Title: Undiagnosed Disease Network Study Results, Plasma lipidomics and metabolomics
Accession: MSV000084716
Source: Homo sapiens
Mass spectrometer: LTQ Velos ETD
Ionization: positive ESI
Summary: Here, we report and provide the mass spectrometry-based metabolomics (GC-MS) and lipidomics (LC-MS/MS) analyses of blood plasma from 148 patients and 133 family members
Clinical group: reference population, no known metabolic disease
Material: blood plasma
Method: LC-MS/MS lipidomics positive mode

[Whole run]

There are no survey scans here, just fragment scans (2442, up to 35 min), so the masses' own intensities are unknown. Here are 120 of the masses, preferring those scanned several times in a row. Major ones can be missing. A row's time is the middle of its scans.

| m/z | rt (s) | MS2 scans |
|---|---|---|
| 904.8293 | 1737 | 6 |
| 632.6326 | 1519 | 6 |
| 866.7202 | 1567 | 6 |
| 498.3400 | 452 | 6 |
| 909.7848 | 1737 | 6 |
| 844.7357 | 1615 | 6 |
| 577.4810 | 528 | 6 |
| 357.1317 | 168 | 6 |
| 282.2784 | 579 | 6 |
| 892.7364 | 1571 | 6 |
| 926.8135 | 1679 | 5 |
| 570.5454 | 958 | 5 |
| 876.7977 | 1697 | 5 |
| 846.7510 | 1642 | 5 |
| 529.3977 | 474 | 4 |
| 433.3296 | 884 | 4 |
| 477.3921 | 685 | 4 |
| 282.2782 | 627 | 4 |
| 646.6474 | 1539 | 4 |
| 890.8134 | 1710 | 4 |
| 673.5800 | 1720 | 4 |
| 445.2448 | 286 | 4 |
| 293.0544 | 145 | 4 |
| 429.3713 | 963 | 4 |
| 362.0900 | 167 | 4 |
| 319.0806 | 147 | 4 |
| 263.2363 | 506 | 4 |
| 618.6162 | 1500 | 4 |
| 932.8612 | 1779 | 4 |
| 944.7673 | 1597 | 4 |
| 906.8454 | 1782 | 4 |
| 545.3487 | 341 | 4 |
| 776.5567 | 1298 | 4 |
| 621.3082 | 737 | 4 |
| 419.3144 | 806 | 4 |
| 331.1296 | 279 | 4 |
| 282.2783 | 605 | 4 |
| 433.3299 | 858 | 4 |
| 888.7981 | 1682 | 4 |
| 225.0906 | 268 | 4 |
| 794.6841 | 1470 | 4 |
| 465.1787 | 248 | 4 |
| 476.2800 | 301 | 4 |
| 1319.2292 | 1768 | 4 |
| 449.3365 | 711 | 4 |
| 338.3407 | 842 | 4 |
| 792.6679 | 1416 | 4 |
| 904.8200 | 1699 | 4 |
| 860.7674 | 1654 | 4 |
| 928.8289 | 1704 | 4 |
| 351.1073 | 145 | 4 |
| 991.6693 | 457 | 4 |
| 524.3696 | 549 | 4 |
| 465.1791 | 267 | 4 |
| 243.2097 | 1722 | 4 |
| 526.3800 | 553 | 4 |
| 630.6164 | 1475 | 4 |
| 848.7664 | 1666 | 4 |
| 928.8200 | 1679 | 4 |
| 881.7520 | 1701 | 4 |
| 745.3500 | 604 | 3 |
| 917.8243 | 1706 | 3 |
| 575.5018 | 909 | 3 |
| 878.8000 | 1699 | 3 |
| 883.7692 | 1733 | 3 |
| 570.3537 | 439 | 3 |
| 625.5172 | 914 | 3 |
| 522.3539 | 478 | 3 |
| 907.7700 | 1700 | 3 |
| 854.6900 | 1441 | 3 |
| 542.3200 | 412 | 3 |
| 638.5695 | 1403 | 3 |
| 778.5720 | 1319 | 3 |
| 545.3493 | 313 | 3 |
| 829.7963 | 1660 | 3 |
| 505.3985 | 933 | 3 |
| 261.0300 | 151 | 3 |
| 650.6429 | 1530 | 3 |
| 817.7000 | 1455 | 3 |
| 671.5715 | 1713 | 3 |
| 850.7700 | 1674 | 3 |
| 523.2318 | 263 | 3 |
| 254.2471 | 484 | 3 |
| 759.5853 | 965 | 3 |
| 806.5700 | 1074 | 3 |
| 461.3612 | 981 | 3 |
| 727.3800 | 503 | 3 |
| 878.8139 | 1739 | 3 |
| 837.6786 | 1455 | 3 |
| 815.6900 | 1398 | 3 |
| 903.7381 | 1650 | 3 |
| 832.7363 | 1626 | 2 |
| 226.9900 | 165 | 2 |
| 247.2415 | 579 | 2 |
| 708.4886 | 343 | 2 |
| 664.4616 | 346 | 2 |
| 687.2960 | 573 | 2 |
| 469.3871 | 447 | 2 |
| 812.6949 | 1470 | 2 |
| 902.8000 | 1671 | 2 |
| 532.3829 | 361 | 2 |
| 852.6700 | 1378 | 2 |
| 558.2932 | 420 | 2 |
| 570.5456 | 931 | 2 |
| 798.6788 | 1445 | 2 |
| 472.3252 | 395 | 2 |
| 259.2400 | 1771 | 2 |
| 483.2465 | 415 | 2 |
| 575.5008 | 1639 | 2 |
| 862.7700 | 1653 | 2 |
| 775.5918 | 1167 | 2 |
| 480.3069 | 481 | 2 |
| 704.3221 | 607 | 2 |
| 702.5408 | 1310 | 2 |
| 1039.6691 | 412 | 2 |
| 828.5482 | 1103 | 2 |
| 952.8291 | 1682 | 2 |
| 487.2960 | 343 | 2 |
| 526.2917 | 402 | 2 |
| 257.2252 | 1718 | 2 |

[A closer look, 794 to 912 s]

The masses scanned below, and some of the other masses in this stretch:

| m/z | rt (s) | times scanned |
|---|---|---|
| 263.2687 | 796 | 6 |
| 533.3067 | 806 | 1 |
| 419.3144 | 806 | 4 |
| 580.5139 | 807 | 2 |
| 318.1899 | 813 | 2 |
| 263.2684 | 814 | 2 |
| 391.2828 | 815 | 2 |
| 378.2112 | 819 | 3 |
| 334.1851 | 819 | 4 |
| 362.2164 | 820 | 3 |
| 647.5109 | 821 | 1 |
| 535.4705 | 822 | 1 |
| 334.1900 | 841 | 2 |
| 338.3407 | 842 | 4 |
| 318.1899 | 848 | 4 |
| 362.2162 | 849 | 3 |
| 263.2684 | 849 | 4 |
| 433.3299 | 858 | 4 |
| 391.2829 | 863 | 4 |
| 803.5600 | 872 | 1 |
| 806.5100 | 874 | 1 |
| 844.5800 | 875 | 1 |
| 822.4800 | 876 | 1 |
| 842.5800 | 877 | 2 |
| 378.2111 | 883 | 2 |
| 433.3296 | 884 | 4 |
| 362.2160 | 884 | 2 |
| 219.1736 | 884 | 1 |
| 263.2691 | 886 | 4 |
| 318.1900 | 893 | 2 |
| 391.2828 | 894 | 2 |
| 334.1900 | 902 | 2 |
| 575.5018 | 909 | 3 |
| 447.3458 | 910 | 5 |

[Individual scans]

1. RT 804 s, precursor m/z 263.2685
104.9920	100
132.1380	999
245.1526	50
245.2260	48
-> Ion formula probably C14H35N2O2+. Confidence 0.74.
Peak formulas, by exact mass: 132.1380: C7H18NO+

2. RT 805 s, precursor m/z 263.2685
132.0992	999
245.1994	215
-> Ion formula probably C14H35N2O2+. This scan alone may not settle the call. Some main peaks are unassigned, so the spectrum may be mixed.

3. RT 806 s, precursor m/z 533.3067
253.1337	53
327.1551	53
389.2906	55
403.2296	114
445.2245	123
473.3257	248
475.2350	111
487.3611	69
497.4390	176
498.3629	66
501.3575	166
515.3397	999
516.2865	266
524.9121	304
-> Ion formula probably C28H46NaO8+. This scan alone may not settle the call.

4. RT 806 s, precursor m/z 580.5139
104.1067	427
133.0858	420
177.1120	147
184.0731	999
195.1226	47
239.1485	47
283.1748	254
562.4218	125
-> By mass alone: 133.0858 C6H13O3+, 104.1067 C5H14NO+. Often a marker: 133.0858 (polyethylene glycol unit), 104.1067 (choline); isomers are possible.

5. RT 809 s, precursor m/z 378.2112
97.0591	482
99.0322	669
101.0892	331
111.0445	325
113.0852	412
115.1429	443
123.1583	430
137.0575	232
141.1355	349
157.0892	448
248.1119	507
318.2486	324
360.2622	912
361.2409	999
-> Ion formula probably C17H32NO8+. This scan alone may not settle the call.

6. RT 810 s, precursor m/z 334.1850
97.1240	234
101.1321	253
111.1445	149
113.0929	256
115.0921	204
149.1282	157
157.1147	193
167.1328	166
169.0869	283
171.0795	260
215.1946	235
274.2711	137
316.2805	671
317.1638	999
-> By mass alone: 149.1282 C6H17N2O2+, 101.1321 C7H17+.

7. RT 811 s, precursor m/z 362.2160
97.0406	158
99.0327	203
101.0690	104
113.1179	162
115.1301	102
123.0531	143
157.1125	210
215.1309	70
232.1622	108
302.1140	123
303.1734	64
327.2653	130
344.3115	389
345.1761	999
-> Ion formula C17H32NO7+; adduct and structure open. This scan alone may not settle the call.

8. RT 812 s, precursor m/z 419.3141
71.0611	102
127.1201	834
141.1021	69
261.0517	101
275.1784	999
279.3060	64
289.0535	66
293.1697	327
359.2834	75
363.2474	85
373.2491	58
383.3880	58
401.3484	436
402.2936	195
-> Ion formula C26H43O4+; adduct and structure open. This scan alone may not settle the call. Some main peaks are unassigned, so the spectrum may be mixed.

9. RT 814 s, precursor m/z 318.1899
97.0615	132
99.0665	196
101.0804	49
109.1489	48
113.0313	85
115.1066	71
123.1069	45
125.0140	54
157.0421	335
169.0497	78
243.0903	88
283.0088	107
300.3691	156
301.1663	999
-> Ion formula C15H28NO6+; adduct and structure open. This scan alone may not settle the call.

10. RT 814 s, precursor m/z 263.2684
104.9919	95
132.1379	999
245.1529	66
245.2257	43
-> Ion formula probably C14H35N2O2+. Confidence 0.74.
Peak formulas, by exact mass: 132.1379: C7H18NO+

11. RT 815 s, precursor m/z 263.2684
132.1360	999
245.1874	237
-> Ion formula probably C14H35N2O2+. This scan alone may not settle the call. Some main peaks are unassigned, so the spectrum may be mixed.

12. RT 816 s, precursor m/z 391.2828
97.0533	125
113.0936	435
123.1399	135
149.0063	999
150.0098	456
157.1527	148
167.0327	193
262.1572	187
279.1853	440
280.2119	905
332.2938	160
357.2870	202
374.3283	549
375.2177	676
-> Ion formula probably C24H39O4+. Some main peaks are unassigned, so the spectrum may be mixed.

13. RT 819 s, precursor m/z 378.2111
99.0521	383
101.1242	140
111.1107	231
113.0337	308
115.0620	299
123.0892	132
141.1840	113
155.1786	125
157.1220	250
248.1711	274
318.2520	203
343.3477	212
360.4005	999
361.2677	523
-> Ion formula probably C17H32NO8+. This scan alone may not settle the call.

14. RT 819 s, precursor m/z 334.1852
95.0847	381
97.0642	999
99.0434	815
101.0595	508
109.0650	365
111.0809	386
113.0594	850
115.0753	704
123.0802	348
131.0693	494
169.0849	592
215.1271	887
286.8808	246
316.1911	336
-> Likely formula C15H24O7 ([M+NH4]+, ion C15H28NO7+). This scan alone may not settle the call. Confidence 0.74.
Peak formulas, by exact mass: 95.0847: C7H11+; 97.0642: C6H9O+; 99.0434: C5H7O2+; 101.0595: C5H9O2+; 109.0650: C7H9O+; 111.0809: C7H11O+; 113.0594: C6H9O2+; 115.0753: C6H11O2+; 123.0802: C8H11O+; 131.0693: C6H11O3+; 169.0849: C9H13O3+; 215.1271: C11H19O4+

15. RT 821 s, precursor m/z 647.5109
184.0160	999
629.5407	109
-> Likely formula C35H71N2O6P ([M+H]+, ion C35H72N2O6P+). Confidence 0.90. Likely class: Sphingolipids. This scan alone may not settle the call.
Peak formulas, by exact mass: 184.0160: C7H7NO3P+

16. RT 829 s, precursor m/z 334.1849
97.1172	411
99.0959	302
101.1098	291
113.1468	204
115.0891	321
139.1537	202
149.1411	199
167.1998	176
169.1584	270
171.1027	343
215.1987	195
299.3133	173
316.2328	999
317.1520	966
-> Ion formula probably C15H28NO7+. This scan alone may not settle the call.

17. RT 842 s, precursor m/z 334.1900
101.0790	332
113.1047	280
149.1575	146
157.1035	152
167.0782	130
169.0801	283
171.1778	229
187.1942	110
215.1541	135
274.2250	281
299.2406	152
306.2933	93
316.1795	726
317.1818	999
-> Mass differences fit H2O to 316.1795.

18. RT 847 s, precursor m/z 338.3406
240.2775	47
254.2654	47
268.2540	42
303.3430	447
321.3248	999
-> Ion formula probably C22H44NO+. This scan alone may not settle the call. Some main peaks are unassigned, so the spectrum may be mixed.

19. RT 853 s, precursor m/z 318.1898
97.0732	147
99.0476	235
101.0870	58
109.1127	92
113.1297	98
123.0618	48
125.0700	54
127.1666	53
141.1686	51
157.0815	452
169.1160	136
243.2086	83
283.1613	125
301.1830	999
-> Ion formula C15H28NO6+; adduct and structure open. This scan alone may not settle the call. Some main peaks are unassigned, so the spectrum may be mixed.

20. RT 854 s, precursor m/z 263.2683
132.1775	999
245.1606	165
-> Ion formula probably C14H35N2O2+. This scan alone may not settle the call. Some main peaks are unassigned, so the spectrum may be mixed.

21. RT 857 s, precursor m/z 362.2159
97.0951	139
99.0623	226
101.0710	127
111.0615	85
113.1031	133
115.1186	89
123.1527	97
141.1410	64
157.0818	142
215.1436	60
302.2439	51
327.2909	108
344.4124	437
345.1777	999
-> Ion formula C17H32NO7+; adduct and structure open. This scan alone may not settle the call.

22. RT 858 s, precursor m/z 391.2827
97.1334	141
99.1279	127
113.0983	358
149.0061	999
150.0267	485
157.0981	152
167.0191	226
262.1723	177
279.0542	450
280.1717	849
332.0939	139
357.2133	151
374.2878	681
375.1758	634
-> Ion formula probably C24H39O4+. Some main peaks are unassigned, so the spectrum may be mixed.

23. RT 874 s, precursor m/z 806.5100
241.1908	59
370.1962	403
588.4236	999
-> Ion formula probably C46H74NNaO7P+. This ion alone may not settle the call.

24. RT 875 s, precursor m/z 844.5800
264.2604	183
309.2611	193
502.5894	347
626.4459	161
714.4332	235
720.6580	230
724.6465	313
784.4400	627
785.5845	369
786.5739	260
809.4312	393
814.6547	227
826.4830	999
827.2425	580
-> Ion formula probably C49H83NO8P+. This scan alone may not settle the call.

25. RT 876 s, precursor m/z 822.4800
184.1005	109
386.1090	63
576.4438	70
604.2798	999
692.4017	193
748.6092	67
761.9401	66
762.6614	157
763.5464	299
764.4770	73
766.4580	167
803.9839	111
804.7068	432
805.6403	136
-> Ion formula probably C48H69KN3O6+. This ion alone may not settle the call.

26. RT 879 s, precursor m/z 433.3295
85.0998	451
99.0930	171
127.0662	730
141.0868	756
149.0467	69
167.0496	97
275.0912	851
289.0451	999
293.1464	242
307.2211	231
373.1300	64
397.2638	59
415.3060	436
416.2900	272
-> Ion formula probably C27H45O4+. This scan alone may not settle the call. Some main peaks are unassigned, so the spectrum may be mixed.

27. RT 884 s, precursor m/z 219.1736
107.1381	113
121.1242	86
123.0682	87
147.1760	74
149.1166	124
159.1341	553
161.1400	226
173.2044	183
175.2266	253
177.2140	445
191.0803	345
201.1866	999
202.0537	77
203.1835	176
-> Ion formula probably C15H23O+. This scan alone may not settle the call.

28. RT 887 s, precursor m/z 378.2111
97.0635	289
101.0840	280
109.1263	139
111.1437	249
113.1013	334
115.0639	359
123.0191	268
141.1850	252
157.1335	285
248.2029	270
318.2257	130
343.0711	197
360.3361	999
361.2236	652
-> By mass alone: 157.1335 C8H17N2O+, 123.0191 C5H3N2O2+.

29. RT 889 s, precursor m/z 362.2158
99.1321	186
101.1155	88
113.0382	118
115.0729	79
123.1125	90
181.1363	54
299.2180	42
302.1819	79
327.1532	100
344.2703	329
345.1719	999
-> Ion formula C17H32NO7+; adduct and structure open. This scan alone may not settle the call.

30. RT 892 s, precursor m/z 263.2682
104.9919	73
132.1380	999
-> Ion formula probably C14H35N2O2+. Confidence 0.74.
Peak formulas, by exact mass: 132.1380: C7H18NO+

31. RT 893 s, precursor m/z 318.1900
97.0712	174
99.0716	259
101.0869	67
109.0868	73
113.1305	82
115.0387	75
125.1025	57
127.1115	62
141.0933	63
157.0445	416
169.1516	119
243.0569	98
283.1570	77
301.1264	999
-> Ion formula C15H28NO6+; adduct and structure open. This scan alone may not settle the call. Some main peaks are unassigned, so the spectrum may be mixed.

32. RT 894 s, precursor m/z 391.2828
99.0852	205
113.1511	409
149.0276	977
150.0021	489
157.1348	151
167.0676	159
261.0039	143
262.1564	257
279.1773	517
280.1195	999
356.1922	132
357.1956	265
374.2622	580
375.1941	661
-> Ion formula probably C24H39O4+. Some main peaks are unassigned, so the spectrum may be mixed.

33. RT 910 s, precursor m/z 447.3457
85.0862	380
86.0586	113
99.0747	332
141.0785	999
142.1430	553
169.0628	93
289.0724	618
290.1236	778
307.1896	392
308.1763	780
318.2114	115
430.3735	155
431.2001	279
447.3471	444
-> Ion formula probably C28H47O4+. This scan alone may not settle the call. Some main peaks are unassigned, so the spectrum may be mixed.

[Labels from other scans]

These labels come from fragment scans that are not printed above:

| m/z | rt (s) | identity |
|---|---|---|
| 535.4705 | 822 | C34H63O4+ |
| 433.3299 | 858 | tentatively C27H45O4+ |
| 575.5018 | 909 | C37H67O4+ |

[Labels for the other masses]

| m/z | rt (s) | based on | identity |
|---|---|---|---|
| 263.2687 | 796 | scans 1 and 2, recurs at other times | tentatively C14H35N2O2+ (perhaps background, or a peak's tail) |
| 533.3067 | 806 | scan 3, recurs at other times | tentatively C28H46NaO8+ (perhaps background, or a peak's tail) |
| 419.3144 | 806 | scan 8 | probably C26H43O4+ (the spectrum may be mixed) |
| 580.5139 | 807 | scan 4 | unknown |
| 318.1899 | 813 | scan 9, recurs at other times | probably C15H28NO6+ (perhaps background, or a peak's tail) |
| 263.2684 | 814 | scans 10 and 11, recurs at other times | tentatively C14H35N2O2+ (perhaps background, or a peak's tail) |
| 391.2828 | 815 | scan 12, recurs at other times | tentatively C24H39O4+ (the spectrum may be mixed) (perhaps background, or a peak's tail) |
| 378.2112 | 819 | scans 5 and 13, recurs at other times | tentatively C17H32NO8+ (perhaps background, or a peak's tail) |
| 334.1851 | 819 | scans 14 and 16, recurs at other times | probably C15H24O7 [M+NH4]+ (perhaps background, or a peak's tail) |
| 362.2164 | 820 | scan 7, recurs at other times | probably C17H32NO7+ (perhaps background, or a peak's tail) |
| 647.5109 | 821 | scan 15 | probably C35H71N2O6P [M+H]+ |
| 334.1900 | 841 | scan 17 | unknown |
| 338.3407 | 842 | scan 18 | tentatively C22H44NO+ (the spectrum may be mixed) |
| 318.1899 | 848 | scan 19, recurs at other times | probably C15H28NO6+ (the spectrum may be mixed) (perhaps background, or a peak's tail) |
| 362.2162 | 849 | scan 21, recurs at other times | probably C17H32NO7+ (perhaps background, or a peak's tail) |
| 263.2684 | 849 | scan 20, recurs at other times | tentatively C14H35N2O2+ (the spectrum may be mixed) (perhaps background, or a peak's tail) |
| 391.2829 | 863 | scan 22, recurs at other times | tentatively C24H39O4+ (the spectrum may be mixed) (perhaps background, or a peak's tail) |
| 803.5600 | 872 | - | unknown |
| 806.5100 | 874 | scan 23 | tentatively C46H74NNaO7P+ |
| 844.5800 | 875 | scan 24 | tentatively C49H83NO8P+ |
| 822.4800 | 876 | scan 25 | tentatively C48H69KN3O6+ |
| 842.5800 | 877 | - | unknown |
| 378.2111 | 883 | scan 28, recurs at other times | unknown (perhaps background, or a peak's tail) |
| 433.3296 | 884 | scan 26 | tentatively C27H45O4+ (the spectrum may be mixed) |
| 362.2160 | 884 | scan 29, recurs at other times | probably C17H32NO7+ (perhaps background, or a peak's tail) |
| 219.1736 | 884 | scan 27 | tentatively C15H23O+ |
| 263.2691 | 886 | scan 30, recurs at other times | tentatively C14H35N2O2+ (perhaps background, or a peak's tail) |
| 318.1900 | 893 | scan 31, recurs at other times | probably C15H28NO6+ (the spectrum may be mixed) (perhaps background, or a peak's tail) |
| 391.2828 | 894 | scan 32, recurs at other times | tentatively C24H39O4+ (the spectrum may be mixed) (perhaps background, or a peak's tail) |
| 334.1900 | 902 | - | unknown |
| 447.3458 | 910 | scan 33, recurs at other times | tentatively C28H47O4+ (the spectrum may be mixed) (perhaps background, or a peak's tail) |